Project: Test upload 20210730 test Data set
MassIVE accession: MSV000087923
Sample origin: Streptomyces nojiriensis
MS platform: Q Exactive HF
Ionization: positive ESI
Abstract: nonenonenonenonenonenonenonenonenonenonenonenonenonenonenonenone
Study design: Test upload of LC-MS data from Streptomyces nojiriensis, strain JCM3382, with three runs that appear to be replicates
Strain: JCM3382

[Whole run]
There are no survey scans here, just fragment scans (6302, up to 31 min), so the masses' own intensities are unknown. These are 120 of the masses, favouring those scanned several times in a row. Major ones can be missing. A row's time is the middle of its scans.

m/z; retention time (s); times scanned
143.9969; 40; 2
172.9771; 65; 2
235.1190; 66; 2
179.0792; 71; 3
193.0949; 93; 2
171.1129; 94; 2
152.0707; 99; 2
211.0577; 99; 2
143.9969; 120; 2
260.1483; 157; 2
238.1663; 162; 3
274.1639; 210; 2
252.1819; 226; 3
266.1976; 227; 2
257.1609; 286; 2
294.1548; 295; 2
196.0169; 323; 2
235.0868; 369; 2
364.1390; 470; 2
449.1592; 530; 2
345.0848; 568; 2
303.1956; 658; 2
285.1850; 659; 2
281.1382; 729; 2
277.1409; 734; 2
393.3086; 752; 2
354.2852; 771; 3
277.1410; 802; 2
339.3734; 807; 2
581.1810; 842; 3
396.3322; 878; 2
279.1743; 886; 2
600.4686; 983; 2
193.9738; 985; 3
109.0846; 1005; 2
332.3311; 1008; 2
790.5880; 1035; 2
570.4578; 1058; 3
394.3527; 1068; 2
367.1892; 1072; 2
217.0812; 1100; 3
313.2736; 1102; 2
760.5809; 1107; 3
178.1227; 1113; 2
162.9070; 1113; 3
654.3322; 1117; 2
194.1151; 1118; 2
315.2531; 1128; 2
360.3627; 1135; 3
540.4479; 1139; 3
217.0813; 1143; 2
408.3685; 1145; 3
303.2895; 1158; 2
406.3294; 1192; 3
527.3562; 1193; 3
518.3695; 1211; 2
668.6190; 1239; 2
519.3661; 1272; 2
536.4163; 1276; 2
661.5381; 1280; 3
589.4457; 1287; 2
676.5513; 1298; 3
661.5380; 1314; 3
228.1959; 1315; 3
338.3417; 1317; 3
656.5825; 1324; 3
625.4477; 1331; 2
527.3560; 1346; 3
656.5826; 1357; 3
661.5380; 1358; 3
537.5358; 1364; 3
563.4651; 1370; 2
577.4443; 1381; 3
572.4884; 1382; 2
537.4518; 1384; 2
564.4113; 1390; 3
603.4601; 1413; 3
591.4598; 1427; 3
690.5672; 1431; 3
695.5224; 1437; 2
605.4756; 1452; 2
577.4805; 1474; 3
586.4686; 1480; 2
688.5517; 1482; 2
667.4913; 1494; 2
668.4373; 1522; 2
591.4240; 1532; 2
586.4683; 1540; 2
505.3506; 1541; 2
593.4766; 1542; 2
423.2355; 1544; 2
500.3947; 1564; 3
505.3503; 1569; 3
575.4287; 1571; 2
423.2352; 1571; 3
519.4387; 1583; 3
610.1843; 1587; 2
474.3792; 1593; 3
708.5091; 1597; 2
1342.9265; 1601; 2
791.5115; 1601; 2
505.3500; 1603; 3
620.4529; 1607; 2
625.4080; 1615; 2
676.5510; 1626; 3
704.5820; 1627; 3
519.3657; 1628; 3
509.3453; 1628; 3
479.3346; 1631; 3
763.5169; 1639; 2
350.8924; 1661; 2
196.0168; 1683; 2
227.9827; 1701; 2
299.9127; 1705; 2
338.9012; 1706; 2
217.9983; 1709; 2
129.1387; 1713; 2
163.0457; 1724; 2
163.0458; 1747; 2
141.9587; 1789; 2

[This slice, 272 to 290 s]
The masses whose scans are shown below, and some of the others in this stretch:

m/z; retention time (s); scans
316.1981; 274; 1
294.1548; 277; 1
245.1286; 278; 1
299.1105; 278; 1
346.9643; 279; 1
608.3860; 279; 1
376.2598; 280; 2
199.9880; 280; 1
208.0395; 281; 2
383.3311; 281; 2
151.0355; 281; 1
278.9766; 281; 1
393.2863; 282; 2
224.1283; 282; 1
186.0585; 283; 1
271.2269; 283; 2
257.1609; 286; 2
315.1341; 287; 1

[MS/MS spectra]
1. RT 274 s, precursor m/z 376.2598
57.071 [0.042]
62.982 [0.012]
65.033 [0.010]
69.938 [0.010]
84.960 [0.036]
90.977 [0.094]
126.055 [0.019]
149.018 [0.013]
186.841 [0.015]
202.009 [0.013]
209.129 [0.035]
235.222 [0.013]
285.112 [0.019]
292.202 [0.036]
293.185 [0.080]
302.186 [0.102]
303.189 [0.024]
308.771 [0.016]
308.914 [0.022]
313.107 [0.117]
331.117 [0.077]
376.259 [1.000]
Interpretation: Tentative composition C21H34N3O3+. This spectrum alone may not be enough to confirm it.

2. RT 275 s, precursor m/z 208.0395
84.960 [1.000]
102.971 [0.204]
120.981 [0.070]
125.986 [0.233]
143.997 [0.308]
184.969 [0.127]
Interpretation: Probably not a sample metabolite as such: calcium adduct ion, CaC7H10N3O2+.

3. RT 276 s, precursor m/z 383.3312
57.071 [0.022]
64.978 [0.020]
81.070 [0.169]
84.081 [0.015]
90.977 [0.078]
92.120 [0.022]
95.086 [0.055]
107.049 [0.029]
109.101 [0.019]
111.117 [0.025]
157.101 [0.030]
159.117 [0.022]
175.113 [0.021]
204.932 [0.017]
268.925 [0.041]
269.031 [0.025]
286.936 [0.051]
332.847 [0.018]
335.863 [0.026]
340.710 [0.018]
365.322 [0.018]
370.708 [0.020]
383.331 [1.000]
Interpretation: Tentative composition C27H43O+.
Structure candidates for C27H42O [M+H]+, most likely first:
  3,5-cholestadien-7-one, CC(C)CCCC(C)C1CCC2C3C(=O)C=C4C=CCCC4(C)C3CCC12C: 0.17
  CC(C)CCCC(C)C1CCC2C3C(C=O)=C4C=CCCC4(C)C3CCC12C: 0.05
  not listed: 0.78
Peaks:
  m/z 57.071 C4H9+
  m/z 81.070 C6H9+
  m/z 95.086 C7H11+
  m/z 107.049 C7H7O+
  m/z 109.101 C8H13+
  m/z 111.117 C8H15+
  m/z 157.101 C12H13+
  m/z 159.117 C12H15+
  m/z 175.113 C12H15O+
  m/z 365.322 C27H41+ (loss of H2O)
  m/z 383.331 C27H43O+ precursor

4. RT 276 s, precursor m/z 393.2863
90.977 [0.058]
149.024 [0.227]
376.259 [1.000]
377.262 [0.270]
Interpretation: Tentative composition C21H37N4O3+.
Structure candidates for C21H33N3O3 [M+NH4]+, most likely first:
  CC(C)(C)C(=O)Nc1cc(NC(=O)C(C)(C)C)cc(NC(=O)C(C)(C)C)c1: 0.25
  not listed: 0.75
Peaks:
  m/z 149.024 C8H5O3+
  m/z 376.259 C21H34N3O3+ (loss of NH3)

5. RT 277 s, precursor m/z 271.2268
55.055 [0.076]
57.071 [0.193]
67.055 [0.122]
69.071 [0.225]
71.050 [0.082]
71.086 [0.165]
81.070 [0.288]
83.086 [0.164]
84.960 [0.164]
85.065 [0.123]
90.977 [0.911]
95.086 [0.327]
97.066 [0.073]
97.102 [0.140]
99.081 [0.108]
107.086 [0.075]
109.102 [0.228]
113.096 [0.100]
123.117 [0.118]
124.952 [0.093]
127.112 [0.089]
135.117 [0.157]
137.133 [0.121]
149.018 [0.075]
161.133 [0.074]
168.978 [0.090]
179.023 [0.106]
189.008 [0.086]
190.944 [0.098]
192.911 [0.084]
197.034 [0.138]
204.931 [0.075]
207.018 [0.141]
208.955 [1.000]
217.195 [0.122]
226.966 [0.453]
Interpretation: Tentative composition C16H31O3+. Some main peaks are unassigned, so the spectrum may be mixed.

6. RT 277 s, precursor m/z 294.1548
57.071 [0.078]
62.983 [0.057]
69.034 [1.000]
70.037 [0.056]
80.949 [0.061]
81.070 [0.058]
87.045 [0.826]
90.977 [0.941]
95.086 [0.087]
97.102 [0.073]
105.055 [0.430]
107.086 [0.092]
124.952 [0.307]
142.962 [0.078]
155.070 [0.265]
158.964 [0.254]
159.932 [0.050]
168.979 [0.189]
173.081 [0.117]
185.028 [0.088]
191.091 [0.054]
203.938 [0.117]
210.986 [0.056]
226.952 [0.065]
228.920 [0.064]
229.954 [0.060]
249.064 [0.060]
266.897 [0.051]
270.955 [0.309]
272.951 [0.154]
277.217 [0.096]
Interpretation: [M+NH4]+ of C12H20O7; a weak lead is 3R-[3R-(3R-Hydroxybutyryloxy)-butyryloxy)buteric acid, CC(O)CC(=O)OC(C)CC(=O)OC(C)CC(=O)O or something close to it.
Structure candidates for C12H20O7 [M+NH4]+, most likely first:
  3R-[3R-(3R-Hydroxybutyryloxy)-butyryloxy)buteric acid, CC(O)CC(=O)OC(C)CC(=O)OC(C)CC(=O)O: 0.29
  not listed: 0.71
Peaks:
  m/z 57.071 C4H9+
  m/z 69.034 C4H5O+
  m/z 81.070 C6H9+
  m/z 87.045 C4H7O2+
  m/z 95.086 C7H11+
  m/z 97.102 C7H13+
  m/z 105.055 C4H9O3+
  m/z 107.086 C8H11+
  m/z 155.070 C8H11O3+
  m/z 173.081 C8H13O4+
  m/z 191.091 C8H15O5+

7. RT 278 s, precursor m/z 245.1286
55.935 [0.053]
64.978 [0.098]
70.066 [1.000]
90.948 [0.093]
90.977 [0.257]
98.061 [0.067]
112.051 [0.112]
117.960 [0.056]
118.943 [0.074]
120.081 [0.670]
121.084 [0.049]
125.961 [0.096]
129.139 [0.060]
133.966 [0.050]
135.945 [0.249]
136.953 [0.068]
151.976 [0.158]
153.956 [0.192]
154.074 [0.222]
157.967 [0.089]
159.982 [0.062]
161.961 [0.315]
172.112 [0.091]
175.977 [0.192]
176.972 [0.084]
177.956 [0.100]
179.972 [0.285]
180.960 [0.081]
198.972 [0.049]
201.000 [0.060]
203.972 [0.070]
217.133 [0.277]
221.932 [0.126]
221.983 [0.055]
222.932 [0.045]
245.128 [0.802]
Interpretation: [M+H]+ of C14H16N2O2; a weak lead is cyclo(L-Phe-D-Pro), O=C1NC(Cc2ccccc2)C(=O)N2CCCC12 or something close to it. Class: Carboxylic acids and derivatives.
Peaks:
  m/z 70.066 C4H8N+
  m/z 98.061 C5H8NO+
  m/z 120.081 C8H10N+
  m/z 154.074 C7H10N2O2+•
  m/z 172.112 C12H14N+ (loss of C2H3NO2)
  m/z 217.133 C13H17N2O+ (loss of CO)
  m/z 245.128 C14H17N2O2+ precursor

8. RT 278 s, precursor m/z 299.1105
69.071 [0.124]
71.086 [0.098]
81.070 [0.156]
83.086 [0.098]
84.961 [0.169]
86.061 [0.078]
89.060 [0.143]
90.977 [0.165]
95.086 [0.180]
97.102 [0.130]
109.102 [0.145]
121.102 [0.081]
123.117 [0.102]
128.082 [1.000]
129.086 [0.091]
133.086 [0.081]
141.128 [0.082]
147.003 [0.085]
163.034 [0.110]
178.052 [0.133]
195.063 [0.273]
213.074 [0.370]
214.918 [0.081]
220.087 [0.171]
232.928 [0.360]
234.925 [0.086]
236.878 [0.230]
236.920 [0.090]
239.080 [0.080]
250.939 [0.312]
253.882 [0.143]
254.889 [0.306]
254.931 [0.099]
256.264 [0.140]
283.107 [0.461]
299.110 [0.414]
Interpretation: Elutes with scan 6, and together they fit one molecule, C12H20O7, as [M+NH4]+ there and [M+Na]+ here. The ion is then C12H20NaO7+.

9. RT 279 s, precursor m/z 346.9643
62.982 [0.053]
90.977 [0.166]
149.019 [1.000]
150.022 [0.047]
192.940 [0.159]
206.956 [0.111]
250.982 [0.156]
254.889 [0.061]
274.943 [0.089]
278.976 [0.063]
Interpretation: Likely inorganic or metal-containing ion.

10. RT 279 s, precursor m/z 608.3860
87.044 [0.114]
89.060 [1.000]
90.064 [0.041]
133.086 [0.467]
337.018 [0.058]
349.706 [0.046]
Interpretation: HO-PEG13-OH, OCCOCCOCCOCCOCCOCCOCCOCCOCCOCCOCCOCCOCCO; C26H54O14, [M+NH4]+. No standard was run. Class: Organooxygen compounds.
Structure candidates for C26H54O14 [M+NH4]+, most likely first:
  HO-PEG13-OH, OCCOCCOCCOCCOCCOCCOCCOCCOCCOCCOCCOCCOCCO: 0.95
  not listed: 0.05
Peaks:
  m/z 87.044 C4H7O2+
  m/z 89.060 C4H9O2+ (piece *CCOCCO)
  m/z 133.086 C6H13O3+ (piece *CCOCCOCCO)

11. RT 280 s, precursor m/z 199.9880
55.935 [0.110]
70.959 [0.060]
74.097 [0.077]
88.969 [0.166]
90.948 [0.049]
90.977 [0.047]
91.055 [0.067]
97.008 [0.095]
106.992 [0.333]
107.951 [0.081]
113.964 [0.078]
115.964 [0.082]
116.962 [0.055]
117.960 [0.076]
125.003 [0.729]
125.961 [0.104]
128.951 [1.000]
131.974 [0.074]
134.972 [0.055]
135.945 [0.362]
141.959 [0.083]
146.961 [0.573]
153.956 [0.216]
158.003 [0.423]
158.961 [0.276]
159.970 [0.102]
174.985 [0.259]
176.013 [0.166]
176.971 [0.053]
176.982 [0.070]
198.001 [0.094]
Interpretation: Probably not a sample metabolite as such: iron adduct ion, FeC5H8N2O3+.

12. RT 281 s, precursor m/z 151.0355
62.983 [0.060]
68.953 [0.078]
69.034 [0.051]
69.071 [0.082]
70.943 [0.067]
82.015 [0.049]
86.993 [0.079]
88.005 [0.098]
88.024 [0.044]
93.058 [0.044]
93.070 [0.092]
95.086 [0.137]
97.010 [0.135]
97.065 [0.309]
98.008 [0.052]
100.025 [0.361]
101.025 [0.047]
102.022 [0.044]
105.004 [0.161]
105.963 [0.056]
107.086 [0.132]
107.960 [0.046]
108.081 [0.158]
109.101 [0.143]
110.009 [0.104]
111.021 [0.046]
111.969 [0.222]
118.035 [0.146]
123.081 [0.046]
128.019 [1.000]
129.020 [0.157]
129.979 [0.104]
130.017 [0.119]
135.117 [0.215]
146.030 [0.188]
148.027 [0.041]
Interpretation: No formula scored well. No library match.

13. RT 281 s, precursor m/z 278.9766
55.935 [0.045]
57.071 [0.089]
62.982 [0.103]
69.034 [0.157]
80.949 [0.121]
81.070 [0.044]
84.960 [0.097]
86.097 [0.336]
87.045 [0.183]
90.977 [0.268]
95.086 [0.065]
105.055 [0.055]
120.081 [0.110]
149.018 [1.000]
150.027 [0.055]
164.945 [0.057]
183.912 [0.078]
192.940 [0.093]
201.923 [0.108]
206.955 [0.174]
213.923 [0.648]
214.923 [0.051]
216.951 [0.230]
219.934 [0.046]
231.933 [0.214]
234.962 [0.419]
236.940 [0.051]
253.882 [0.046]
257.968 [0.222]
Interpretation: Likely inorganic or metal-containing ion.

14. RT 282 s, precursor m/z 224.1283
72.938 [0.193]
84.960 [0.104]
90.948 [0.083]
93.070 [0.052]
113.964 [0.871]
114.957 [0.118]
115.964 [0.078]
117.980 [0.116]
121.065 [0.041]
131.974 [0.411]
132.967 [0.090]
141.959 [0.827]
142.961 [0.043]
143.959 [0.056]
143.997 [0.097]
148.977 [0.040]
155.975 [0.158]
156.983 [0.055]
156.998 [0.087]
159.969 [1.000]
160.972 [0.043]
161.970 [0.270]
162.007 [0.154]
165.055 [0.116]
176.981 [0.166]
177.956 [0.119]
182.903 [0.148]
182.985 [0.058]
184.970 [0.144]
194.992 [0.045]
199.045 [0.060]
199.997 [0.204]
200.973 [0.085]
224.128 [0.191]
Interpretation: Tentative composition C12H18NO3+. This spectrum alone may not be enough to confirm it. Some main peaks are unassigned, so the spectrum may be mixed.

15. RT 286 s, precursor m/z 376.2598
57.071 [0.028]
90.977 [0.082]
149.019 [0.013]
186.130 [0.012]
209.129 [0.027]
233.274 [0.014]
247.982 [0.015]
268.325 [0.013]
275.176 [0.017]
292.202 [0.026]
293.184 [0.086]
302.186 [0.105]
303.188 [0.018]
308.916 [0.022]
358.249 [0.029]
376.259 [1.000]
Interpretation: Tentative composition C21H34N3O3+. This spectrum alone may not be enough to confirm it.

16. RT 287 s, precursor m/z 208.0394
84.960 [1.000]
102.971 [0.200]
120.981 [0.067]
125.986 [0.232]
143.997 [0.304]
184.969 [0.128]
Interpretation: Probably not a sample metabolite as such: calcium adduct ion, CaC7H10N3O2+.

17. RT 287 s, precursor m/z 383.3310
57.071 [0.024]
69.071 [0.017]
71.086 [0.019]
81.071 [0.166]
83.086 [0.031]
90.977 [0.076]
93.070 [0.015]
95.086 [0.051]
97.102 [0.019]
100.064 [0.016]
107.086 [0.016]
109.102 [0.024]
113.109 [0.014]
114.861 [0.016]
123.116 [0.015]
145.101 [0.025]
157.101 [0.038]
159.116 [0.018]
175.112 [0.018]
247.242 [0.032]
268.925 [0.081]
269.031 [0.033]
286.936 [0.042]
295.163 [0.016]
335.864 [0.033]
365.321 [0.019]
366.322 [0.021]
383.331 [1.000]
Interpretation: C27H43O+; most likely C27H42O as [M+H]+. No structure assigned. Class: Steroids and steroid derivatives.
Structure candidates, most likely first:
  CC(C)CCCC(C)C1CCC2C3C(C=O)=C4C=CCCC4(C)C3CCC12C as [M+H]+: 0.14
  3,5-cholestadien-7-one, CC(C)CCCC(C)C1CCC2C3C(=O)C=C4C=CCCC4(C)C3CCC12C as [M+H]+: 0.13
  4beta,7alpha-dihydroxycholesterol, CC(C)CCCC(C)C1CCC2C3C(O)C=C4C(O)C(O)CCC4(C)C3CCC12C as [M+H-2H2O]+: 0.05
  not listed: 0.68
Peaks:
  m/z 57.071 C4H9+
  m/z 69.071 C5H9+
  m/z 71.086 C5H11+
  m/z 81.071 C6H9+
  m/z 83.086 C6H11+
  m/z 93.070 C7H9+
  m/z 95.086 C7H11+
  m/z 97.102 C7H13+
  m/z 107.086 C8H11+
  m/z 109.102 C8H13+
  m/z 123.116 C9H15+
  m/z 145.101 C11H13+
  m/z 157.101 C12H13+
  m/z 159.116 C12H15+
  m/z 175.112 C12H15O+
  m/z 247.242 C18H31+
  m/z 365.321 C27H41+ (loss of H2O)
  m/z 383.331 C27H43O+ precursor

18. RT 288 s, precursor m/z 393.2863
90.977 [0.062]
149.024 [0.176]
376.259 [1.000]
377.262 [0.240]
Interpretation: Tentative composition C21H37N4O3+.
Structure candidates for C21H33N3O3 [M+NH4]+, most likely first:
  CC(C)(C)C(=O)Nc1cc(NC(=O)C(C)(C)C)cc(NC(=O)C(C)(C)C)c1: 0.25
  not listed: 0.75
Peaks:
  m/z 149.024 C8H5O3+
  m/z 376.259 C21H34N3O3+ (loss of NH3)

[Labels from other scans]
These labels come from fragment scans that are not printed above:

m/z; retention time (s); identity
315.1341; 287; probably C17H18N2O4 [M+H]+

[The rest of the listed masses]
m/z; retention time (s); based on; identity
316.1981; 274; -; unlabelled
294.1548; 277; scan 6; tentatively 3R-[3R-(3R-Hydroxybutyryloxy)-butyryloxy)buteric acid or an isomer, C12H20O7 [M+NH4]+
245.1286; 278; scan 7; tentatively cyclo(L-Phe-D-Pro) or an isomer, C14H16N2O2 [M+H]+
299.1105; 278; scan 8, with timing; probably [M+Na]+ of the molecule that gives 294.1548 (C12H20O7)
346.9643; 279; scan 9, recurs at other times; probably an inorganic or metal-containing ion (perhaps background, or a peak's tail)
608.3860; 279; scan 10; HO-PEG13-OH, C26H54O14 [M+NH4]+, usually a lab contaminant
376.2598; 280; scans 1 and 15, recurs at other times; tentatively C21H34N3O3+ (perhaps background, or a peak's tail)
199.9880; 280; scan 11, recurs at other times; probably an iron adduct ion (perhaps background, or a peak's tail)
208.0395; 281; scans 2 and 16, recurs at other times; probably a calcium adduct ion (perhaps background, or a peak's tail)
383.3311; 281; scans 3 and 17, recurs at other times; probably C27H42O [M+H]+ (perhaps background, or a peak's tail)
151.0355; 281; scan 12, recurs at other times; unlabelled (perhaps background, or a peak's tail)
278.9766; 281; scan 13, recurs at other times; probably an inorganic or metal-containing ion (perhaps background, or a peak's tail)
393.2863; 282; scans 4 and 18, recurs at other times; tentatively C21H37N4O3+ (perhaps background, or a peak's tail)
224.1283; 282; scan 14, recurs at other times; tentatively C12H18NO3+ (the spectrum may be mixed) (perhaps background, or a peak's tail)
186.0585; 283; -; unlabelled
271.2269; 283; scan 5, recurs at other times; tentatively C16H31O3+ (the spectrum may be mixed) (perhaps background, or a peak's tail)
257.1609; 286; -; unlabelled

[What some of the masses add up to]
- At 277 s, 2 masses probably come from one molecule, tentatively 3R-[3R-(3R-Hydroxybutyryloxy)-butyryloxy)buteric acid or an isomer (C12H20O7): 294.1548 [M+NH4]+ and 299.1105 [M+Na]+.